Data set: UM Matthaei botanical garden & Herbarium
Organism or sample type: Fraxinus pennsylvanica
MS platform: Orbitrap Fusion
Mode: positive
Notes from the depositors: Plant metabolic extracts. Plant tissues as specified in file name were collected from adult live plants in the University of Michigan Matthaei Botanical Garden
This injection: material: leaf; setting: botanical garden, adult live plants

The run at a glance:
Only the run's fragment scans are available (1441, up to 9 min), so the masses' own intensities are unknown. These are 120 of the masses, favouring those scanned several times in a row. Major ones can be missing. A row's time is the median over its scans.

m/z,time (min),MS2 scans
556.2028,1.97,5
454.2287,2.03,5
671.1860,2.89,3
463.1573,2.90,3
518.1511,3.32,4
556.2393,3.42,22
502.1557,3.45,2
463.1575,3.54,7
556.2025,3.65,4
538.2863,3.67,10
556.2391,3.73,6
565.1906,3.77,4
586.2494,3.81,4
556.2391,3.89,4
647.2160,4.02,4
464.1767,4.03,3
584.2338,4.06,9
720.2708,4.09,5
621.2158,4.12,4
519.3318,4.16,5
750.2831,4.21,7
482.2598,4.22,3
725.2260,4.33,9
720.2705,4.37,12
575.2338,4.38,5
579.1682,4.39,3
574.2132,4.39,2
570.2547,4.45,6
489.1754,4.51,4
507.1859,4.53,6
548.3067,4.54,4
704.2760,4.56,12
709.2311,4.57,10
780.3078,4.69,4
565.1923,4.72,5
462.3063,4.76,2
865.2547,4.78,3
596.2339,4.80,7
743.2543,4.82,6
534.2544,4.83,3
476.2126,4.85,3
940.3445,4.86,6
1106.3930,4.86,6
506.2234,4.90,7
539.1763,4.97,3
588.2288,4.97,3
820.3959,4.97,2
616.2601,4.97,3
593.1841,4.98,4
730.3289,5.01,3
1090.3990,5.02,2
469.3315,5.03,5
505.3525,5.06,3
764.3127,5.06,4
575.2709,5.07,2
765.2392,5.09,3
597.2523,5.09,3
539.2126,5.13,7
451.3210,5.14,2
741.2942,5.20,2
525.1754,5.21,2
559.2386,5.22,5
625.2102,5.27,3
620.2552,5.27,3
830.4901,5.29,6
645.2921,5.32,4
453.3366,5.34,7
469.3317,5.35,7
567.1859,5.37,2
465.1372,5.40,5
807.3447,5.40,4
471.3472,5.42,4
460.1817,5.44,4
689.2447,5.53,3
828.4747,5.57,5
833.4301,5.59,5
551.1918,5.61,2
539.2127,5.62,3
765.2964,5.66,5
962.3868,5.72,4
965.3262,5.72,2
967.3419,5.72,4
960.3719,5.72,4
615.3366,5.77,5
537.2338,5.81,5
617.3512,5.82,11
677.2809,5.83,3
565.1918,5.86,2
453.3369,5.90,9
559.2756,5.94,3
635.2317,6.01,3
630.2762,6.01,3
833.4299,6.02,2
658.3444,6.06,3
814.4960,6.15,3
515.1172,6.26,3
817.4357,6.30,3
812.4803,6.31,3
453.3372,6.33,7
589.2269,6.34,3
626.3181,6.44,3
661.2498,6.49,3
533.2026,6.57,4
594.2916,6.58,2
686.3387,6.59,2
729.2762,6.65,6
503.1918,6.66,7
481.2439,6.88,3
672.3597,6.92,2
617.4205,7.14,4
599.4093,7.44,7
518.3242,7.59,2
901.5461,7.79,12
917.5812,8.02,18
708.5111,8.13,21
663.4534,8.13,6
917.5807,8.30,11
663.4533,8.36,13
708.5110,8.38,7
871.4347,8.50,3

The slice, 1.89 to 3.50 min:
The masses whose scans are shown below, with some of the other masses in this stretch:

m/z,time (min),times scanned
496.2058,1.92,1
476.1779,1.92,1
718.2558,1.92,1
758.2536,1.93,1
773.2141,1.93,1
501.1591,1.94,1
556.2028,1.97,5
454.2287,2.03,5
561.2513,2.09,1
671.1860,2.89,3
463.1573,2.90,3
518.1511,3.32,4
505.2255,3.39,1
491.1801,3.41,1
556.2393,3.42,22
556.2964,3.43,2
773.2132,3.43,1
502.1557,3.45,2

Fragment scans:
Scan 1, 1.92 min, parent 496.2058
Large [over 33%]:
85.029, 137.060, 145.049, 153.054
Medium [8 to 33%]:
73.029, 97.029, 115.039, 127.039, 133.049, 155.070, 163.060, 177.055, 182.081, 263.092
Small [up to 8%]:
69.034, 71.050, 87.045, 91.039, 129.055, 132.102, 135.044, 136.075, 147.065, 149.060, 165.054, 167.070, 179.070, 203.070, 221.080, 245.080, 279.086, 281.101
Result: C20H34NO13+; most likely C20H30O13 as [M+NH4]+. No structure assigned. Class: Organooxygen compounds.
Peak assignments: 69.034: C4H5O+; 71.050: C4H7O+; 73.029: C3H5O2+; 85.029: C4H5O2+; 97.029: C5H5O2+; 115.039: C5H7O3+; 127.039: C6H7O3+; 129.055: C6H9O3+; 133.049: C5H9O4+; 137.060: C8H9O2+; 145.049: C6H9O4+; 147.065: C6H11O4+; 153.054: C8H9O3+; 155.070: C8H11O3+; 163.060: C6H11O5+; 165.054: C9H9O3+; 167.070: C9H11O3+; 177.055: C10H9O3+; 179.070: C10H11O3+; 182.081: C9H12NO3+; 203.070: C12H11O3+; 221.080: C12H13O4+; 263.092: C14H15O5+

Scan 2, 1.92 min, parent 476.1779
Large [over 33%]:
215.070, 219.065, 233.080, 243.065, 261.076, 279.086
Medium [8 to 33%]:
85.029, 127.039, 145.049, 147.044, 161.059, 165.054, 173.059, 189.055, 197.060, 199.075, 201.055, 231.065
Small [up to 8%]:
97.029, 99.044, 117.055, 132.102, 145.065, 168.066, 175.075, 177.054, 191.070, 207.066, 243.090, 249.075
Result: Tentative composition C20H30NO12+.
Peak assignments: 85.029: C4H5O2+; 97.029: C5H5O2+; 117.055: C5H9O3+; 127.039: C6H7O3+; 145.049: C6H9O4+; 145.065: C10H9O+; 147.044: C9H7O2+; 161.059: C10H9O2+; 165.054: C9H9O3+; 168.066: C8H10NO3+; 173.059: C11H9O2+; 177.054: C10H9O3+; 189.055: C11H9O3+; 191.070: C11H11O3+; 197.060: C13H9O2+; 199.075: C13H11O2+; 201.055: C12H9O3+; 215.070: C13H11O3+; 219.065: C12H11O4+; 231.065: C13H11O4+; 233.080: C13H13O4+; 243.065: C14H11O4+; 261.076: C14H13O5+; 279.086: C14H15O6+

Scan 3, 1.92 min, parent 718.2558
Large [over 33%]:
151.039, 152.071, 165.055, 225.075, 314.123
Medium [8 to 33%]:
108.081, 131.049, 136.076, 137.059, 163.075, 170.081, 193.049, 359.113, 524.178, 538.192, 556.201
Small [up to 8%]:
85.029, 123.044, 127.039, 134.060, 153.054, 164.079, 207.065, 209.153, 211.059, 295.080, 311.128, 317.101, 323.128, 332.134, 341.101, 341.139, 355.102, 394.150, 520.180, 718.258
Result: Composition C31H44NO18+; not identified further.
Peak assignments: 85.029: C4H5O2+; 123.044: C7H7O2+; 131.049: C9H7O+; 137.059: C8H9O2+; 151.039: C8H7O3+; 152.071: C8H10NO2+; 163.075: C10H11O2+; 165.055: C9H9O3+; 170.081: C8H12NO3+; 193.049: C10H9O4+; 207.065: C11H11O4+; 209.153: C13H21O2+; 225.075: C11H13O5+; 295.080: C14H15O7+; 311.128: C19H19O4+; 314.123: C14H20NO7+; 317.101: C17H17O6+; 323.128: C20H19O4+; 341.101: C19H17O6+; 341.139: C20H21O5+; 355.102: C16H19O9+; 359.113: C19H19O7+; 394.150: C19H24NO8+; 520.180: C25H30NO11+; 524.178: C24H30NO12+; 538.192: C25H32NO12+; 556.201: C25H34NO13+; 718.258: C31H44NO18+ precursor

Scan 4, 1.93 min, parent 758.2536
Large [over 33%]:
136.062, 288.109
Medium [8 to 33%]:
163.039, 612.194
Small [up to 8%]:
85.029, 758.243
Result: Losses from the precursor: C6H10O4 to 612.194. Low-mass fragments fit 136.062 C5H6N5+. Often a marker: 136.062 (protonated adenine); isomers are possible.

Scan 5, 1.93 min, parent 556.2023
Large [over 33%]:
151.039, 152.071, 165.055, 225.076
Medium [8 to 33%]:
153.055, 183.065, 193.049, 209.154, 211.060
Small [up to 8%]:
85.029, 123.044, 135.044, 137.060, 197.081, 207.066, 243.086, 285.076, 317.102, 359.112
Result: Composition C25H34NO13+; not identified further.
Peak assignments: 85.029: C4H5O2+; 123.044: C7H7O2+; 135.044: C8H7O2+; 137.060: C8H9O2+; 151.039: C8H7O3+; 152.071: C8H10NO2+; 153.055: C8H9O3+; 165.055: C9H9O3+; 183.065: C9H11O4+; 193.049: C10H9O4+; 197.081: C10H13O4+; 207.066: C11H11O4+; 209.154: C13H21O2+; 211.060: C10H11O5+; 225.076: C11H13O5+; 243.086: C11H15O6+; 285.076: C16H13O5+; 317.102: C17H17O6+; 359.112: C19H19O7+

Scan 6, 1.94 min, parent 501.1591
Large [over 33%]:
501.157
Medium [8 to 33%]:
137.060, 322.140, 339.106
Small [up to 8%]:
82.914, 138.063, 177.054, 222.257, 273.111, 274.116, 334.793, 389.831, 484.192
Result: Losses from the precursor: C6H10O5 to 339.106, C12H20O10 to 177.054.

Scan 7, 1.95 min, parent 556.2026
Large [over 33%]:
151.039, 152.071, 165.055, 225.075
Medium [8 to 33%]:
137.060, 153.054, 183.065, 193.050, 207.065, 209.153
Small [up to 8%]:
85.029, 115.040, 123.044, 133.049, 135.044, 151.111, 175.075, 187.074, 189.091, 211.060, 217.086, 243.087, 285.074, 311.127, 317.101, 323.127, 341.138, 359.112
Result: Composition C25H34NO13+; not identified further.
Peak assignments: 115.040: C5H7O3+; 123.044: C7H7O2+; 137.060: C8H9O2+; 151.039: C8H7O3+; 152.071: C8H10NO2+; 153.054: C8H9O3+; 165.055: C9H9O3+; 183.065: C9H11O4+; 189.091: C12H13O2+; 193.050: C10H9O4+; 207.065: C11H11O4+; 209.153: C13H21O2+; 211.060: C10H11O5+; 225.075: C11H13O5+; 243.087: C11H15O6+; 311.127: C19H19O4+; 317.101: C17H17O6+; 341.138: C20H21O5+; 359.112: C19H19O7+

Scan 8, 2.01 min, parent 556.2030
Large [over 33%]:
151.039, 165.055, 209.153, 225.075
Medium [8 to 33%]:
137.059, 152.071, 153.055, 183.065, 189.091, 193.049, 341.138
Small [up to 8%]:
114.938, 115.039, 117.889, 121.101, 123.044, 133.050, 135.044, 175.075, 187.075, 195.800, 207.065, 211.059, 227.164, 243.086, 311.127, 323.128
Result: C25H34NO13+; most likely C25H30O13 as [M+NH4]+. No structure assigned.
Peak assignments: 115.039: C5H7O3+; 121.101: C9H13+; 123.044: C7H7O2+; 133.050: C5H9O4+; 135.044: C8H7O2+; 137.059: C8H9O2+; 151.039: C8H7O3+; 152.071: C8H10NO2+; 153.055: C8H9O3+; 165.055: C9H9O3+; 175.075: C11H11O2+; 183.065: C9H11O4+; 187.075: C12H11O2+; 189.091: C12H13O2+; 193.049: C10H9O4+; 207.065: C11H11O4+; 209.153: C13H21O2+; 211.059: C10H11O5+; 225.075: C11H13O5+; 227.164: C13H23O3+; 243.086: C11H15O6+; 311.127: C19H19O4+; 341.138: C20H21O5+
Candidates for C25H30O13 [M+NH4]+, with the chance of each: CC=C1C2OC=C(C(=O)OC)C1CC(=O)OCC(c1ccc(O)c(O)c1)OCC1OC(O2)C(O)C(O)C1O 13%; none of these 87%

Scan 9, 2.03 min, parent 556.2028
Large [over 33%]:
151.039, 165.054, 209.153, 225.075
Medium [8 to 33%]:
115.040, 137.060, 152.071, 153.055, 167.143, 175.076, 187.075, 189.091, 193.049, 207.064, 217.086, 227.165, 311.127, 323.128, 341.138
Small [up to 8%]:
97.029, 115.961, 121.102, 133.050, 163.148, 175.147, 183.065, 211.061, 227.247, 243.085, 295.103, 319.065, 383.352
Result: C25H34NO13+; most likely C25H30O13 as [M+NH4]+. No structure assigned.
Peak assignments: 97.029: C5H5O2+; 115.040: C5H7O3+; 121.102: C9H13+; 133.050: C5H9O4+; 137.060: C8H9O2+; 151.039: C8H7O3+; 152.071: C8H10NO2+; 153.055: C8H9O3+; 163.148: C12H19+; 165.054: C9H9O3+; 167.143: C11H19O+; 175.076: C11H11O2+; 183.065: C9H11O4+; 187.075: C12H11O2+; 189.091: C12H13O2+; 193.049: C10H9O4+; 207.064: C11H11O4+; 209.153: C13H21O2+; 211.061: C10H11O5+; 217.086: C13H13O3+; 225.075: C11H13O5+; 227.165: C13H23O3+; 243.085: C11H15O6+; 295.103: C11H19O9+; 311.127: C19H19O4+; 319.065: C12H15O10+; 341.138: C20H21O5+
Candidates for C25H30O13 [M+NH4]+, with the chance of each: CC=C1C2OC=C(C(=O)OC)C1CC(=O)OCC(c1ccc(O)c(O)c1)OCC1OC(O2)C(O)C(O)C1O 13%; none of these 87%

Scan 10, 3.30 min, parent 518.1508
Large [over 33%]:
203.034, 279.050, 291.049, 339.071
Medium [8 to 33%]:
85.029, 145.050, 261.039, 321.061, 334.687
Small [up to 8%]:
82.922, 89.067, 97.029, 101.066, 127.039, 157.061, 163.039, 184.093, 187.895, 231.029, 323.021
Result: C21H28NO14+; most likely C21H24O14 as [M+NH4]+. No structure assigned.
Peak assignments: 85.029: C4H5O2+; 97.029: C5H5O2+; 127.039: C6H7O3+; 145.050: C6H9O4+; 163.039: C9H7O3+; 203.034: C11H7O4+; 231.029: C12H7O5+; 261.039: C13H9O6+; 279.050: C13H11O7+; 291.049: C14H11O7+; 321.061: C15H13O8+; 339.071: C15H15O9+

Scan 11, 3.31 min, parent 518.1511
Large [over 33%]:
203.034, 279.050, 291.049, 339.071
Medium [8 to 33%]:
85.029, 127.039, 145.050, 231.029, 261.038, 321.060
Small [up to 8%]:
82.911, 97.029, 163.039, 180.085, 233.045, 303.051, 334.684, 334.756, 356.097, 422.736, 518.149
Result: C21H28NO14+; most likely C21H24O14 as [M+NH4]+. No structure assigned.
Peak assignments: 85.029: C4H5O2+; 97.029: C5H5O2+; 127.039: C6H7O3+; 145.050: C6H9O4+; 163.039: C9H7O3+; 203.034: C11H7O4+; 231.029: C12H7O5+; 233.045: C12H9O5+; 261.038: C13H9O6+; 279.050: C13H11O7+; 291.049: C14H11O7+; 321.060: C15H13O8+; 339.071: C15H15O9+; 356.097: C15H18NO9+; 518.149: C21H28NO14+ precursor

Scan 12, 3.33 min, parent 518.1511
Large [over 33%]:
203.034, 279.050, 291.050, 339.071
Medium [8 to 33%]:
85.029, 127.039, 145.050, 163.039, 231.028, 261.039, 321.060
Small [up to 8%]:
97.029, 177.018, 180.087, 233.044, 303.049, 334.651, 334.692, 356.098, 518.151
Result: C21H28NO14+; most likely C21H24O14 as [M+NH4]+. No structure assigned.
Peak assignments: 85.029: C4H5O2+; 97.029: C5H5O2+; 127.039: C6H7O3+; 145.050: C6H9O4+; 163.039: C9H7O3+; 203.034: C11H7O4+; 231.028: C12H7O5+; 261.039: C13H9O6+; 279.050: C13H11O7+; 291.050: C14H11O7+; 321.060: C15H13O8+; 339.071: C15H15O9+; 356.098: C15H18NO9+; 518.151: C21H28NO14+ precursor

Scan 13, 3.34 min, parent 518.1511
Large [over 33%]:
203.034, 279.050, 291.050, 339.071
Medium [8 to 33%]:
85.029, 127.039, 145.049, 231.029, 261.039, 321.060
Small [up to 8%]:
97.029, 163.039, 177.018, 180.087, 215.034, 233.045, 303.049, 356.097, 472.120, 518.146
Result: C21H28NO14+; most likely C21H24O14 as [M+NH4]+. No structure assigned.
Peak assignments: 85.029: C4H5O2+; 97.029: C5H5O2+; 127.039: C6H7O3+; 145.049: C6H9O4+; 163.039: C9H7O3+; 203.034: C11H7O4+; 231.029: C12H7O5+; 261.039: C13H9O6+; 279.050: C13H11O7+; 291.050: C14H11O7+; 321.060: C15H13O8+; 339.071: C15H15O9+; 356.097: C15H18NO9+; 518.146: C21H28NO14+ precursor

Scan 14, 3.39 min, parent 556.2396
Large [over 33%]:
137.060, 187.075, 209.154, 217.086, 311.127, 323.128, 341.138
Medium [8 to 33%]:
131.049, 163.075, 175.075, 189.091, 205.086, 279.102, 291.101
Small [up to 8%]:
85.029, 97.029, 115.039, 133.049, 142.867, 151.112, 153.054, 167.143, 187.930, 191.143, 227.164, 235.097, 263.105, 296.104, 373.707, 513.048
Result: [M+NH4]+ of C26H34O12. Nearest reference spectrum olivil 4-O-glucopyranoside, COc1cc(CC2(O)COC(c3ccc(OC4OC(CO)C(O)C(O)C4O)c(OC)c3)C2CO)ccc1O; the fit is partial, so an isomer is as likely. Could also be COc1cc(C(O)C2COC(c3ccc(OC4OC(CO)C(O)C(O)C4O)c(OC)c3)C2CO)ccc1O.
Peak assignments: 131.049: C9H7O+; 137.060: C8H9O2+; 175.075: C11H11O2+; 187.075: C12H11O2+; 189.091: C12H13O2+; 217.086: C13H13O3+; 235.097: C13H15O4+; 291.101: C19H15O3+

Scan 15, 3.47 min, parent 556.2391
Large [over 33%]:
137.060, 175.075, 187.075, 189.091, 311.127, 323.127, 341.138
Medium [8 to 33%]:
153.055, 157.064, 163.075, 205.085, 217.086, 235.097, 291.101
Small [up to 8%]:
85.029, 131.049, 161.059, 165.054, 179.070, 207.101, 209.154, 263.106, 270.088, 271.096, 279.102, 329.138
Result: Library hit: c1c(C(O)C2COC(c3ccc(OC4OC(CO)C(O)C(O)C4O)c(OC)c3)C2CO)ccc(O)c1OC; C26H34O12; [M+NH4]+. The spectrum does not separate it from olivil 4-O-glucopyranoside (COc1cc(CC2(O)COC(c3ccc(OC4OC(CO)C(O)C(O)C4O)c(OC)c3)C2CO)ccc1O).
Peak assignments: 137.060: C8H9O2+; 153.055: C8H9O3+; 157.064: C11H9O+; 163.075: C10H11O2+; 175.075: C11H11O2+; 187.075: C12H11O2+; 189.091: C12H13O2+; 205.085: C12H13O3+; 207.101: C12H15O3+; 217.086: C13H13O3+; 271.096: C16H15O4+; 279.102: C18H15O3+; 291.101: C19H15O3+

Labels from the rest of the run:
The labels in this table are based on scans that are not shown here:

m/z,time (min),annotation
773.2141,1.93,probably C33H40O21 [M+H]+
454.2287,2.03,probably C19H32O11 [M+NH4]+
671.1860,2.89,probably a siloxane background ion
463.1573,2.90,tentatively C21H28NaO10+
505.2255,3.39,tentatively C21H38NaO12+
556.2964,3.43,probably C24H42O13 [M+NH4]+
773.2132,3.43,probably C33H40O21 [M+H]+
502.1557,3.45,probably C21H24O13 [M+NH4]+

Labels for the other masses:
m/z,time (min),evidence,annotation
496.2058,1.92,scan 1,probably C20H30O13 [M+NH4]+
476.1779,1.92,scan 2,tentatively C20H30NO12+
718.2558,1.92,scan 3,C31H44NO18+
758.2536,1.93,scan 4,unknown
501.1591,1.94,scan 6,unknown
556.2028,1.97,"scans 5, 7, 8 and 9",probably C25H30O13 [M+NH4]+
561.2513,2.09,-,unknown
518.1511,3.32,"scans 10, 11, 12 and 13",probably C21H24O14 [M+NH4]+
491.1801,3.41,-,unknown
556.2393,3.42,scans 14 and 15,"putatively COc1cc(C(O)C2COC(c3ccc(OC4OC(CO)C(O)C(O)C4O)c(OC)c3)C2CO)ccc1O or an isomer, C26H34O12 [M+NH4]+"